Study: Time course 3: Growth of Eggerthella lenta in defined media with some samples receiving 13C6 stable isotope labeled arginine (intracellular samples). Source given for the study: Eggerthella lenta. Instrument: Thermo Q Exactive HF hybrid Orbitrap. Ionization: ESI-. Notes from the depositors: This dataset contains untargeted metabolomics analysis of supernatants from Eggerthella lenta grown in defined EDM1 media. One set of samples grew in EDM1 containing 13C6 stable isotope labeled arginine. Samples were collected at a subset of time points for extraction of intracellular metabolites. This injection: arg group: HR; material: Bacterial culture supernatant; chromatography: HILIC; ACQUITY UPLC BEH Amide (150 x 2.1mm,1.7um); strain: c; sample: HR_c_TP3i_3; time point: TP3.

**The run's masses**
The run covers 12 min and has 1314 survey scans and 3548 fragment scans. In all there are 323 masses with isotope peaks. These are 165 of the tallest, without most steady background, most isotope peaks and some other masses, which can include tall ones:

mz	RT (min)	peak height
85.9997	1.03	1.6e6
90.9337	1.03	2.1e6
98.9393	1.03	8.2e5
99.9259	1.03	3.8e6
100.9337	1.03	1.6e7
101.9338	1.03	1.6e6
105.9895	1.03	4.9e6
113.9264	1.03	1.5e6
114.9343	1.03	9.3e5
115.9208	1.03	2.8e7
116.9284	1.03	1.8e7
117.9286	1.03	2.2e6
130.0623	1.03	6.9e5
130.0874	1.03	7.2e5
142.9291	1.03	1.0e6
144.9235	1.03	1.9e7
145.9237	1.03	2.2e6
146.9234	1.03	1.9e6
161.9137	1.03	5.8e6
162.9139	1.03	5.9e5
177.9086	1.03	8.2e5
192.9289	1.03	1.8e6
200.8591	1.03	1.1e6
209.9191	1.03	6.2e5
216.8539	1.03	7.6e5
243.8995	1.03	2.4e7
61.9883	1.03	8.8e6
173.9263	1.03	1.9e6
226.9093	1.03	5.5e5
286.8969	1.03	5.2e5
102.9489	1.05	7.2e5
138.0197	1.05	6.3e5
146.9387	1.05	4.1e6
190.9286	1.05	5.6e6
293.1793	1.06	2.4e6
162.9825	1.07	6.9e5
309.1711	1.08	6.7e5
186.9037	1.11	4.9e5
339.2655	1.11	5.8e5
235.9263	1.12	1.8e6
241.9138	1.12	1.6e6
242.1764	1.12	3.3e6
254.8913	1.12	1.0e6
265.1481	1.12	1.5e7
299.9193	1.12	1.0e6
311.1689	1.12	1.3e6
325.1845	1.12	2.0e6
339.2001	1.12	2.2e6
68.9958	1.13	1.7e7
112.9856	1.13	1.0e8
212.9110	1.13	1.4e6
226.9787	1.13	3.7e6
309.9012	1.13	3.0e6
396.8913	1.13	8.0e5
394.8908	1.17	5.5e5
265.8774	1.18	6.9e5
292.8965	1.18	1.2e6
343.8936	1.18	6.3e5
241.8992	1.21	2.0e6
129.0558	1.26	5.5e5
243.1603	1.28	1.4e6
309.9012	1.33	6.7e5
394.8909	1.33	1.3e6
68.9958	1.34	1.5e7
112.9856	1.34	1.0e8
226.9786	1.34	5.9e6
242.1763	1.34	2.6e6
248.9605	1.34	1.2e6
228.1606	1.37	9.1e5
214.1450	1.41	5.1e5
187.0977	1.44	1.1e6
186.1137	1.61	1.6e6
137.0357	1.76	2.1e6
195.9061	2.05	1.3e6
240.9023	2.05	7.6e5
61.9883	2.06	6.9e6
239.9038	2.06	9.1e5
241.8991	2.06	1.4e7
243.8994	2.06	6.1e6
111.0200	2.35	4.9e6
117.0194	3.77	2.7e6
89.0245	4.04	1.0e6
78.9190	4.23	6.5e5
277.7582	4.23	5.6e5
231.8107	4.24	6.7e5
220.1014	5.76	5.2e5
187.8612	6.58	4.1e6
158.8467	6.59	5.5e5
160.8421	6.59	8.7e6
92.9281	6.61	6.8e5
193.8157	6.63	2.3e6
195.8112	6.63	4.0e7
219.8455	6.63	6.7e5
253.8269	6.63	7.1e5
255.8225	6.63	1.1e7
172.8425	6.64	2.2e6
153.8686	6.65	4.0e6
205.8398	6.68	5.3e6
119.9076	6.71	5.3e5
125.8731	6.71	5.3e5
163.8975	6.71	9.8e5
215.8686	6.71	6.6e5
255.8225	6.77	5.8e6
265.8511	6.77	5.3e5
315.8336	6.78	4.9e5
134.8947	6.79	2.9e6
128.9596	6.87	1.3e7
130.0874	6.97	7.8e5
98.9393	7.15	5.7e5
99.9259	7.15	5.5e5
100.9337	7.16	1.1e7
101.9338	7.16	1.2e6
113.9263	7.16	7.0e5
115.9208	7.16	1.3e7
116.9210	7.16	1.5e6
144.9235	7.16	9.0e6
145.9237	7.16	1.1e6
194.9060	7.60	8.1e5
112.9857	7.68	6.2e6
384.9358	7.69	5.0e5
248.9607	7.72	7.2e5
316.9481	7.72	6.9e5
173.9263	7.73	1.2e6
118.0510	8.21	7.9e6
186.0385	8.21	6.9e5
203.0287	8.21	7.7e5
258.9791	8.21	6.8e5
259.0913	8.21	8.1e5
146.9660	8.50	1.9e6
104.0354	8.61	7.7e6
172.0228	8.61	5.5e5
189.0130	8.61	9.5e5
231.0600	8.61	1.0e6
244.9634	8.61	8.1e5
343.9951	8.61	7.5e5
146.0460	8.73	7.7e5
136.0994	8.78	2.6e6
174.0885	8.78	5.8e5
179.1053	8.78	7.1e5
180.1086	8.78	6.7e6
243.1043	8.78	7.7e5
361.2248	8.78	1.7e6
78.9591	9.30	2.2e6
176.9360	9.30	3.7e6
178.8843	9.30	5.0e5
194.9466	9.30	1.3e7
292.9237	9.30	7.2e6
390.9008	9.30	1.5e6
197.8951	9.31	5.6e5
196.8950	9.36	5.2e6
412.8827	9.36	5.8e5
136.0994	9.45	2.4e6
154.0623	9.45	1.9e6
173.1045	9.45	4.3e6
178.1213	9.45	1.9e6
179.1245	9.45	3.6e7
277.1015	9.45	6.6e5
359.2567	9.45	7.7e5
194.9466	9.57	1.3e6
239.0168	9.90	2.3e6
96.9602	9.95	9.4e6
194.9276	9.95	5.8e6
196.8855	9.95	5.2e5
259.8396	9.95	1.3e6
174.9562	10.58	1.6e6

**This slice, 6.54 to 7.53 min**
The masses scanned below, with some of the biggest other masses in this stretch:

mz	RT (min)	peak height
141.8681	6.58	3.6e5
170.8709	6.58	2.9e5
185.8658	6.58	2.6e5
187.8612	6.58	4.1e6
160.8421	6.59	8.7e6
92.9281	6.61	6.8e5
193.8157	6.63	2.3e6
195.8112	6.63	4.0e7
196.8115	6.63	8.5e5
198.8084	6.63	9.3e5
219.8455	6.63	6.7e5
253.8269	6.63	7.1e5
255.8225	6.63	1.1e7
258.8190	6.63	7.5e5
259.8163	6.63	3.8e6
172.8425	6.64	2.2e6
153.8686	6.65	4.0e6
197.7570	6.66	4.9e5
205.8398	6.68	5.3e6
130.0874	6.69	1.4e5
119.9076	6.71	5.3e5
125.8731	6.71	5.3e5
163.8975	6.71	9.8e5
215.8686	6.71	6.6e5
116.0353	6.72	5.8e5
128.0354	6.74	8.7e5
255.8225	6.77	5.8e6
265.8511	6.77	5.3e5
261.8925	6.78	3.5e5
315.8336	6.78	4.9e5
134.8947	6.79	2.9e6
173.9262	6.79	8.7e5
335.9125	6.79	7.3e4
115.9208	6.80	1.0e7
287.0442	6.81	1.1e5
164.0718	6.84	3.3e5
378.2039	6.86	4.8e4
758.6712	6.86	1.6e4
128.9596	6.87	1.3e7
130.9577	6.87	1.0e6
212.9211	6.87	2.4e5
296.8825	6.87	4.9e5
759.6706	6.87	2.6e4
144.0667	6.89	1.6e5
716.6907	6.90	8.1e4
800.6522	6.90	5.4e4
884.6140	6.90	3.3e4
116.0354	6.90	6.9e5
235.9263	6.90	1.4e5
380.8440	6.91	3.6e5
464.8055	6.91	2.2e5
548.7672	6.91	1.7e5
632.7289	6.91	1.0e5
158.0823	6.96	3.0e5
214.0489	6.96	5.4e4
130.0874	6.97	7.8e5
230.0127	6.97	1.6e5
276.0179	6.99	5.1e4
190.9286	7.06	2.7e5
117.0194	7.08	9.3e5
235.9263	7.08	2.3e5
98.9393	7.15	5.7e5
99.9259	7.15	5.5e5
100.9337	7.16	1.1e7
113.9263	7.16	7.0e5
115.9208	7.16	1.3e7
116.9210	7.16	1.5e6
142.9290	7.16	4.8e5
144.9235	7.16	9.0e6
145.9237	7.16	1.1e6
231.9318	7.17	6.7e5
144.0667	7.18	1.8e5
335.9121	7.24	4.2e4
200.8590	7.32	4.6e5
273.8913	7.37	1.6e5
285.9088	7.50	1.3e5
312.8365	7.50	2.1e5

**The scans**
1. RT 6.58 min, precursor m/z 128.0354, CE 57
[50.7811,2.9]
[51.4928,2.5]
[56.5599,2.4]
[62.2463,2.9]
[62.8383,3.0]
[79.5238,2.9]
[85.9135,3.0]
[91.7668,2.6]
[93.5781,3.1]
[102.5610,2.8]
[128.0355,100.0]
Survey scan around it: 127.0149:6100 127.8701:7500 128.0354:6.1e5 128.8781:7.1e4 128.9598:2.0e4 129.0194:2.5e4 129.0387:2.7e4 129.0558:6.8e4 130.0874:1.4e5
The ion is C5H6NO3-. This scan alone may not settle the call.

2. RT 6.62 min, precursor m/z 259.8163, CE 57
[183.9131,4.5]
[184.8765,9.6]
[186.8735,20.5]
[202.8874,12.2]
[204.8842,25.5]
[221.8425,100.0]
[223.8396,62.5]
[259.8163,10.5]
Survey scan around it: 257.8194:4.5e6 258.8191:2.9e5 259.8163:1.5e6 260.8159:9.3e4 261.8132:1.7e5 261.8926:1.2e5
Likely inorganic or metal-containing ion. Estimated probability 0.80.

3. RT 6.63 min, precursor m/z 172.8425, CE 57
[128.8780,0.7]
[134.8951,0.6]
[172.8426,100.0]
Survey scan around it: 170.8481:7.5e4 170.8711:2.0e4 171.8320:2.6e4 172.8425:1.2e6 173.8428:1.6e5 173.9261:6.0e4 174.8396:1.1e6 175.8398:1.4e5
Likely inorganic or metal-containing ion. This scan alone may not settle the call. Estimated probability 0.78.

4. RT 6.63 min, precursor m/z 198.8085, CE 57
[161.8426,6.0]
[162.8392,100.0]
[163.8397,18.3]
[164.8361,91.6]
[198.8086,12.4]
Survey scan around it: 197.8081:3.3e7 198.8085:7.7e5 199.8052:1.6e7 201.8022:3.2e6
Likely inorganic or metal-containing ion. Estimated probability 0.80.

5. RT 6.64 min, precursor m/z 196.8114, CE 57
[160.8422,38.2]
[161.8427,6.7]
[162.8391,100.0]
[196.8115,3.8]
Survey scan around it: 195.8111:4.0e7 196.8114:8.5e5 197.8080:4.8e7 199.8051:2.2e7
Likely inorganic or metal-containing ion. Estimated probability 0.80.

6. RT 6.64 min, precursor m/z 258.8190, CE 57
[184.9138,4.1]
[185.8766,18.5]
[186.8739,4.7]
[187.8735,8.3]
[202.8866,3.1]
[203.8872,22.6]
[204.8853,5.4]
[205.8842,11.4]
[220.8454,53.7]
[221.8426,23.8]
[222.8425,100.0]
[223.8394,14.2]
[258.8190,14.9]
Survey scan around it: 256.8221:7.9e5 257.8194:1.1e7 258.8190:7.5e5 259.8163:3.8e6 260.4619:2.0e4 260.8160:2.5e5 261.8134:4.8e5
Likely inorganic or metal-containing ion. Estimated probability 0.80.

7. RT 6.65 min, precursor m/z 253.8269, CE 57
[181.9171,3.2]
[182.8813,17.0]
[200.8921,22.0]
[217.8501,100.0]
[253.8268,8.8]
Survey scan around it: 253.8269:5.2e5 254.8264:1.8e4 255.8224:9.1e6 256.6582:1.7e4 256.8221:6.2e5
Likely inorganic or metal-containing ion. Estimated probability 0.80.

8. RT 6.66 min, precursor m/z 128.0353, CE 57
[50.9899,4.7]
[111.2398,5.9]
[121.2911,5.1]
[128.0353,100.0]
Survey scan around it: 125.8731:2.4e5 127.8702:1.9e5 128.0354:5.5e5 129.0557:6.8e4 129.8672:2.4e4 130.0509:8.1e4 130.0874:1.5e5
The ion is C5H6NO3-. This scan alone may not settle the call.

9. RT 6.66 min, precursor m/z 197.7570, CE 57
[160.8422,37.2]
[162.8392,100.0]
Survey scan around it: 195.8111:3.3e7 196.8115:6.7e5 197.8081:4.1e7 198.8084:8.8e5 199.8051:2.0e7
Likely inorganic or metal-containing ion. Estimated probability 0.80. The spectrum may be mixed.

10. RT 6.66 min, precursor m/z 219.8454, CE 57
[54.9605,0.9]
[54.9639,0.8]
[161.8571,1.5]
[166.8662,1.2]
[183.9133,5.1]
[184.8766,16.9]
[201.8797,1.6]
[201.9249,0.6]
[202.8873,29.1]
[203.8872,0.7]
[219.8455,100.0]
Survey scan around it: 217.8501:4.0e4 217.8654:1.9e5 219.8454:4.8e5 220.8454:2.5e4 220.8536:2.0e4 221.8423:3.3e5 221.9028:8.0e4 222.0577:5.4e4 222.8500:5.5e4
Likely inorganic or metal-containing ion. Estimated probability 0.80.

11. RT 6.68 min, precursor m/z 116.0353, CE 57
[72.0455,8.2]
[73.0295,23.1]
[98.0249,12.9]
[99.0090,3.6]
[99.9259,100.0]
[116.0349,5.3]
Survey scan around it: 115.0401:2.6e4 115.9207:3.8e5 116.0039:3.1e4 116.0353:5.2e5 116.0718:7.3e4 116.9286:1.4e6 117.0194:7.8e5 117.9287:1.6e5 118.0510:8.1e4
The ion is C4H6NO3-. Some main peaks are unassigned, so the spectrum may be mixed.

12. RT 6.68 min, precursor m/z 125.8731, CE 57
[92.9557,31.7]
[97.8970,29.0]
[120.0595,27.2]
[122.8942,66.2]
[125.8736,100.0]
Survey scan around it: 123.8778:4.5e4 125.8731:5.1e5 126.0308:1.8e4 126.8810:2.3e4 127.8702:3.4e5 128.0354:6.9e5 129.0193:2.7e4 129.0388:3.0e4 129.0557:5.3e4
Likely inorganic or metal-containing ion. Estimated probability 0.65.

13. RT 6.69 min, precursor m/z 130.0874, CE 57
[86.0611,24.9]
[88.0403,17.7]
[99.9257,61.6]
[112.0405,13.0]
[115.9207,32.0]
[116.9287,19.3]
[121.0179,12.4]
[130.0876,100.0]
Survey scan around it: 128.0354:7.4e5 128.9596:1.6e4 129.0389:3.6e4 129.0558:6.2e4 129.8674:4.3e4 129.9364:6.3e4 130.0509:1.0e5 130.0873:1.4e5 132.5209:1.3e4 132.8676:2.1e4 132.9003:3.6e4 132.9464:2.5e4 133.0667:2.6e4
The ion is C6H12NO2-. The spectrum may be mixed.

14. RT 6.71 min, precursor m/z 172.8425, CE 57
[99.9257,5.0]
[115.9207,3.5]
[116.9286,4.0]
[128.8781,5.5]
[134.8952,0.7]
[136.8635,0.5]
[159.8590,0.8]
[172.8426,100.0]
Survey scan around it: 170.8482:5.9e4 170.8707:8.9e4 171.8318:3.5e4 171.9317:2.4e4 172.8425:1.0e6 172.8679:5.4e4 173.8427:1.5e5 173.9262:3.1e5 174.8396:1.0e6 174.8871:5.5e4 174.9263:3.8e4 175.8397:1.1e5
Likely inorganic or metal-containing ion. Estimated probability 0.80.

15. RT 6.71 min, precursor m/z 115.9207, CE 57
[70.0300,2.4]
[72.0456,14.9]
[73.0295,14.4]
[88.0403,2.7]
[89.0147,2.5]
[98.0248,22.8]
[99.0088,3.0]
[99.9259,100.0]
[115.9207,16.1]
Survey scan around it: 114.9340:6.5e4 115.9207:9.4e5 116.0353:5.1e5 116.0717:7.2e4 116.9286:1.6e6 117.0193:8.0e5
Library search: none. Formula: undetermined.

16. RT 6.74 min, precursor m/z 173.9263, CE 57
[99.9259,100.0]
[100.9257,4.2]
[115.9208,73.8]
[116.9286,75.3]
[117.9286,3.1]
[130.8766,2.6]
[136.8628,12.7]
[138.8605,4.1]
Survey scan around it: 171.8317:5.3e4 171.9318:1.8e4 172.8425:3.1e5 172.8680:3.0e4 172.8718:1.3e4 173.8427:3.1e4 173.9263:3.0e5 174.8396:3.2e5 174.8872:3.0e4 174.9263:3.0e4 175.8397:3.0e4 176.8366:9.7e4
Likely metal adduct ion. Estimated probability 0.86.

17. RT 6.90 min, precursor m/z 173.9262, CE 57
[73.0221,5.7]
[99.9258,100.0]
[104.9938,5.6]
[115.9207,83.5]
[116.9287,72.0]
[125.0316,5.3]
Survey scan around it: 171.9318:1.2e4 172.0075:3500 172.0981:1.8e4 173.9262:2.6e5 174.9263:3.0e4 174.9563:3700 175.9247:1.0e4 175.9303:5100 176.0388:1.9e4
Likely metal adduct ion. Estimated probability 0.86.

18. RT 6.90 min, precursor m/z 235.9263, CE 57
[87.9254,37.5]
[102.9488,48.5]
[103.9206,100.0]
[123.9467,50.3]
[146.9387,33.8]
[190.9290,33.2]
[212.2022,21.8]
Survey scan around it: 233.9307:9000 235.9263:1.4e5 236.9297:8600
Likely inorganic or metal-containing ion. Estimated probability 0.80.

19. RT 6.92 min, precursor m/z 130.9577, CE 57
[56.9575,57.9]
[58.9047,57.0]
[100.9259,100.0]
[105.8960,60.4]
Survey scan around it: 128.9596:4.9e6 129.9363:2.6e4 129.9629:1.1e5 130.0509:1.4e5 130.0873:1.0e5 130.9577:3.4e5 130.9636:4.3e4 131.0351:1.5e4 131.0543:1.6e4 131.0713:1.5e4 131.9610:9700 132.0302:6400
Likely inorganic or metal-containing ion. Estimated probability 0.65.

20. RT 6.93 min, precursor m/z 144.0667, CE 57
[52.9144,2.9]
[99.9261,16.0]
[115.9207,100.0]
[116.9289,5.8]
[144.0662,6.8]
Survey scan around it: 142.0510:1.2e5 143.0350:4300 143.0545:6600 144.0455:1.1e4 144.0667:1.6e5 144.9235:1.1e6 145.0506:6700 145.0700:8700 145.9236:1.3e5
Ion formula probably C6H10NO3-. This scan alone may not settle the call. Some main peaks are unassigned, so the spectrum may be mixed.

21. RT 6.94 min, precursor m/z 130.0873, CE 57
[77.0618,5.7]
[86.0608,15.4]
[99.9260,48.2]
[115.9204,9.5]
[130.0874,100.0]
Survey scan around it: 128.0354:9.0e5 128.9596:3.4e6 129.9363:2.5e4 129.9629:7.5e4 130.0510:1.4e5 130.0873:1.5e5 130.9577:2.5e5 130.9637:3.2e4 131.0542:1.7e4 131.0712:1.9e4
Ion formula probably C6H12NO2-. The spectrum may be mixed.

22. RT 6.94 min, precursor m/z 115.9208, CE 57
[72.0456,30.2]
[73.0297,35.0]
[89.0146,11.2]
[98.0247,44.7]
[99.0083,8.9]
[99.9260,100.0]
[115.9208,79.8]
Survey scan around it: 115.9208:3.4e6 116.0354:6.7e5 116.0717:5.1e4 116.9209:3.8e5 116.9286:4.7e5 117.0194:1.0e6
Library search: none. Formula: undetermined.

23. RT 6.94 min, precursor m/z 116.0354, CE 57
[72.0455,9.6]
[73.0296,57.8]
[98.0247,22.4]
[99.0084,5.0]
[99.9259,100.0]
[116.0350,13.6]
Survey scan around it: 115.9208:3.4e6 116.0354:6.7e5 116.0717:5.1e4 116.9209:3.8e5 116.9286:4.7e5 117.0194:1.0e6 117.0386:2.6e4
The ion is C4H6NO3-. The spectrum may be mixed.

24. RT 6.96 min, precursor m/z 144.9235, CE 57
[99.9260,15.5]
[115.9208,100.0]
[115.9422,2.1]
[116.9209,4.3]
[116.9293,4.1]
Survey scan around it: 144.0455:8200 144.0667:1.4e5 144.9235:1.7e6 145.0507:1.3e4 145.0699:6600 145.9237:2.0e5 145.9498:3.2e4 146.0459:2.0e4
Likely inorganic or metal-containing ion. Estimated probability 0.80.

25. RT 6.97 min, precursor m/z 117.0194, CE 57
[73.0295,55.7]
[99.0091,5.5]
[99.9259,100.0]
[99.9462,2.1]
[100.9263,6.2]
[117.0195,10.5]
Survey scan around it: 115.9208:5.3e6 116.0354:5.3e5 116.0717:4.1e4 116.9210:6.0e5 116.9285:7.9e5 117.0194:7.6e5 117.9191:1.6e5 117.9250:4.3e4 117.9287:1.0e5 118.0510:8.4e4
[M-H]- of C4H6O4, probably Succinic acid, O=C(O)CCC(=O)O. The spectrum may be mixed.

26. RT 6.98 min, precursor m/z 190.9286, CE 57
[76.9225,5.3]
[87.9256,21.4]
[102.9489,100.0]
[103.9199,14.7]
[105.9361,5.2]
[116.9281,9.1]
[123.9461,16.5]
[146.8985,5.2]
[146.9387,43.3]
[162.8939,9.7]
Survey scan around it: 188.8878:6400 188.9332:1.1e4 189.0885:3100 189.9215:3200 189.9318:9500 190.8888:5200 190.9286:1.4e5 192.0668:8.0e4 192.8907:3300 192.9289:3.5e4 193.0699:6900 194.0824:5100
Likely inorganic or metal-containing ion. Estimated probability 0.80.

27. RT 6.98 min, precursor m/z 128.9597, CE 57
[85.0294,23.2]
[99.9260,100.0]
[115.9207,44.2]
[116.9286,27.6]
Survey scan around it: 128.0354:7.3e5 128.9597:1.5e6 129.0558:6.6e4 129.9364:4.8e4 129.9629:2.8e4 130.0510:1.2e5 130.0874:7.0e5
Likely inorganic or metal-containing ion. Estimated probability 0.80.

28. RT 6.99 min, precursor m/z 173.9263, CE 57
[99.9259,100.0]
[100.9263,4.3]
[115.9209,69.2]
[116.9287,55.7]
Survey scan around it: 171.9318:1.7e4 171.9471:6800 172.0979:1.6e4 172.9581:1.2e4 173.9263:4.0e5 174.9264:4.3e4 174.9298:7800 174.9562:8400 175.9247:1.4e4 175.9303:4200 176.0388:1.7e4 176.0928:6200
Likely metal adduct ion. Estimated probability 0.86.

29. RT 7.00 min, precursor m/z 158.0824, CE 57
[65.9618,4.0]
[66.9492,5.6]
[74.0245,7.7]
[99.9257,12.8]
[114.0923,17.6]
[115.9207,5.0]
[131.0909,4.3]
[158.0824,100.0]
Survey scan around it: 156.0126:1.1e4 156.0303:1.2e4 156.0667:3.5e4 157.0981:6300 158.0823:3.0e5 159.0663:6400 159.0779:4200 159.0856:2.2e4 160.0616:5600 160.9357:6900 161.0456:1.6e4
Ion C7H12NO3-, likely [M-H]- of C7H13NO3; structure open.

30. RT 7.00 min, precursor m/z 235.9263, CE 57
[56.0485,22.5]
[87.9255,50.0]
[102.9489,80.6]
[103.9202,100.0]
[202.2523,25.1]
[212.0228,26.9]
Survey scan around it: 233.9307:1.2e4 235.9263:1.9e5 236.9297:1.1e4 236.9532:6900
Likely inorganic or metal-containing ion. Estimated probability 0.80.

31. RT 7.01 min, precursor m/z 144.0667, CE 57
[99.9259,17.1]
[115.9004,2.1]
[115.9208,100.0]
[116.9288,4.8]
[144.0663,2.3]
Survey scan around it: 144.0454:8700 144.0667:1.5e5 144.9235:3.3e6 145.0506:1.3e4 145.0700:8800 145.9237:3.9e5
Ion formula probably C6H10NO3-. This scan alone may not settle the call. Some main peaks are unassigned, so the spectrum may be mixed.

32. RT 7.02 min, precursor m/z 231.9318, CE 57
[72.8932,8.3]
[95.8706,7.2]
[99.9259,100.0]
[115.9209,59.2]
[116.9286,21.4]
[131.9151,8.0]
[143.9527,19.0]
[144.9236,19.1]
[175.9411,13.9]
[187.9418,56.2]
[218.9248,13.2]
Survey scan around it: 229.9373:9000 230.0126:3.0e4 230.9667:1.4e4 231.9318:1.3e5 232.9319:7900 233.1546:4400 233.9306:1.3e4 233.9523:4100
Likely inorganic or metal-containing ion. Estimated probability 0.80.

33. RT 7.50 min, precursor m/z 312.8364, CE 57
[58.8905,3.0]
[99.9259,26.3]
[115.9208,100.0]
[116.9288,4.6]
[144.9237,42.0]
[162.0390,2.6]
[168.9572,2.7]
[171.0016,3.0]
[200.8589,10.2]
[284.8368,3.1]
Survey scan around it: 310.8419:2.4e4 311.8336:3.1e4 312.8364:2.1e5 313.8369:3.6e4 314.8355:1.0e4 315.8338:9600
Likely inorganic or metal-containing ion. Estimated probability 0.80.

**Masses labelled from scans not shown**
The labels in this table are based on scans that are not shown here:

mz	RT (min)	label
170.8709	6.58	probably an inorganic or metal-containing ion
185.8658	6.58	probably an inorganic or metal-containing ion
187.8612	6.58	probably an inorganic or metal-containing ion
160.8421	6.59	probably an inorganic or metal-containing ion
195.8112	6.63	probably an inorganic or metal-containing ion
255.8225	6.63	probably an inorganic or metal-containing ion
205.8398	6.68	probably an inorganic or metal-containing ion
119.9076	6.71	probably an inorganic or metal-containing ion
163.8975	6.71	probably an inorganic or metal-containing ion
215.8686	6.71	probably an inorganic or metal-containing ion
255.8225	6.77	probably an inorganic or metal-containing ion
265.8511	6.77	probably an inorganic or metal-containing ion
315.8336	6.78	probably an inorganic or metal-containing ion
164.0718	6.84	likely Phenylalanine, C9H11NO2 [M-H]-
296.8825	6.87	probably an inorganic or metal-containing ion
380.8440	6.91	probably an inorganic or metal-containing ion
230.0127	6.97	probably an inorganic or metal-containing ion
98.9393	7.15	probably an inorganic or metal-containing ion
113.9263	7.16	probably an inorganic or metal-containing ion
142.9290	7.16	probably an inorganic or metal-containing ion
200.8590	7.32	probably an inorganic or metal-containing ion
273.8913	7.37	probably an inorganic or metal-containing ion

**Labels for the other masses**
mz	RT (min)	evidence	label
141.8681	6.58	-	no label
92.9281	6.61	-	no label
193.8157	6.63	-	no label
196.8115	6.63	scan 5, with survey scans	probably an isotope peak of 195.8112
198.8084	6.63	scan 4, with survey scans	probably an isotope peak of 195.8112
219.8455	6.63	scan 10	probably an inorganic or metal-containing ion
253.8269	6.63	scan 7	probably an inorganic or metal-containing ion
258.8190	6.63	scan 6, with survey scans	probably an isotope peak of 255.8225
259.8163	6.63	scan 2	probably an inorganic or metal-containing ion
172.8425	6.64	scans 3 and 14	probably an inorganic or metal-containing ion
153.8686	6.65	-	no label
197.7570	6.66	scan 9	probably an inorganic or metal-containing ion
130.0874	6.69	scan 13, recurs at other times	probably C6H12NO2- (the spectrum may be mixed) (perhaps background, or a peak's tail)
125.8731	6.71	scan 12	probably an inorganic or metal-containing ion
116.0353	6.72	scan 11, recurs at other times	probably C4H6NO3- (the spectrum may be mixed) (perhaps background, or a peak's tail)
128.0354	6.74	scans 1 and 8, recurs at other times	probably C5H6NO3- (perhaps background, or a peak's tail)
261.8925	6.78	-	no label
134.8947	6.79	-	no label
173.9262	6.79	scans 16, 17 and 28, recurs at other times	probably a metal adduct ion (perhaps background, or a peak's tail)
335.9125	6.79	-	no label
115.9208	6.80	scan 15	no label
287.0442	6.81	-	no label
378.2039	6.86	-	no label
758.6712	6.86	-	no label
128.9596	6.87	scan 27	probably an inorganic or metal-containing ion
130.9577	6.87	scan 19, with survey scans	probably an isotope peak of 128.9596
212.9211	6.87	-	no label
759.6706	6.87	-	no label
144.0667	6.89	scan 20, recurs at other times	tentatively C6H10NO3- (the spectrum may be mixed) (perhaps background, or a peak's tail)
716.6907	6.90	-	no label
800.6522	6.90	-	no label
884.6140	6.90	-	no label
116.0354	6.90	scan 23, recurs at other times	probably C4H6NO3- (the spectrum may be mixed) (perhaps background, or a peak's tail)
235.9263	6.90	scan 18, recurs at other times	probably an inorganic or metal-containing ion (perhaps background, or a peak's tail)
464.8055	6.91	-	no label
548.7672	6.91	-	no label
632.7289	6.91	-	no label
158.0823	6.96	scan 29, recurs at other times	probably C7H13NO3 [M-H]- (perhaps background, or a peak's tail)
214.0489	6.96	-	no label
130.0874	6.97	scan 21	tentatively C6H12NO2- (the spectrum may be mixed)
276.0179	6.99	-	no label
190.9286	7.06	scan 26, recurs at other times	probably an inorganic or metal-containing ion (perhaps background, or a peak's tail)
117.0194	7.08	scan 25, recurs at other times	likely Succinic acid, C4H6O4 [M-H]- (the spectrum may be mixed) (perhaps background, or a peak's tail)
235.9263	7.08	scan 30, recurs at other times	probably an inorganic or metal-containing ion (perhaps background, or a peak's tail)
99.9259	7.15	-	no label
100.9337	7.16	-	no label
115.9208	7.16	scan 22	no label
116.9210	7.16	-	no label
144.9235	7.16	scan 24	probably an inorganic or metal-containing ion
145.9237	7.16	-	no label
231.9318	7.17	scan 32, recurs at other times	probably an inorganic or metal-containing ion (perhaps background, or a peak's tail)
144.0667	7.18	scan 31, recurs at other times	tentatively C6H10NO3- (the spectrum may be mixed) (perhaps background, or a peak's tail)
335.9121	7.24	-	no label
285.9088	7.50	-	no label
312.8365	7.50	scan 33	probably an inorganic or metal-containing ion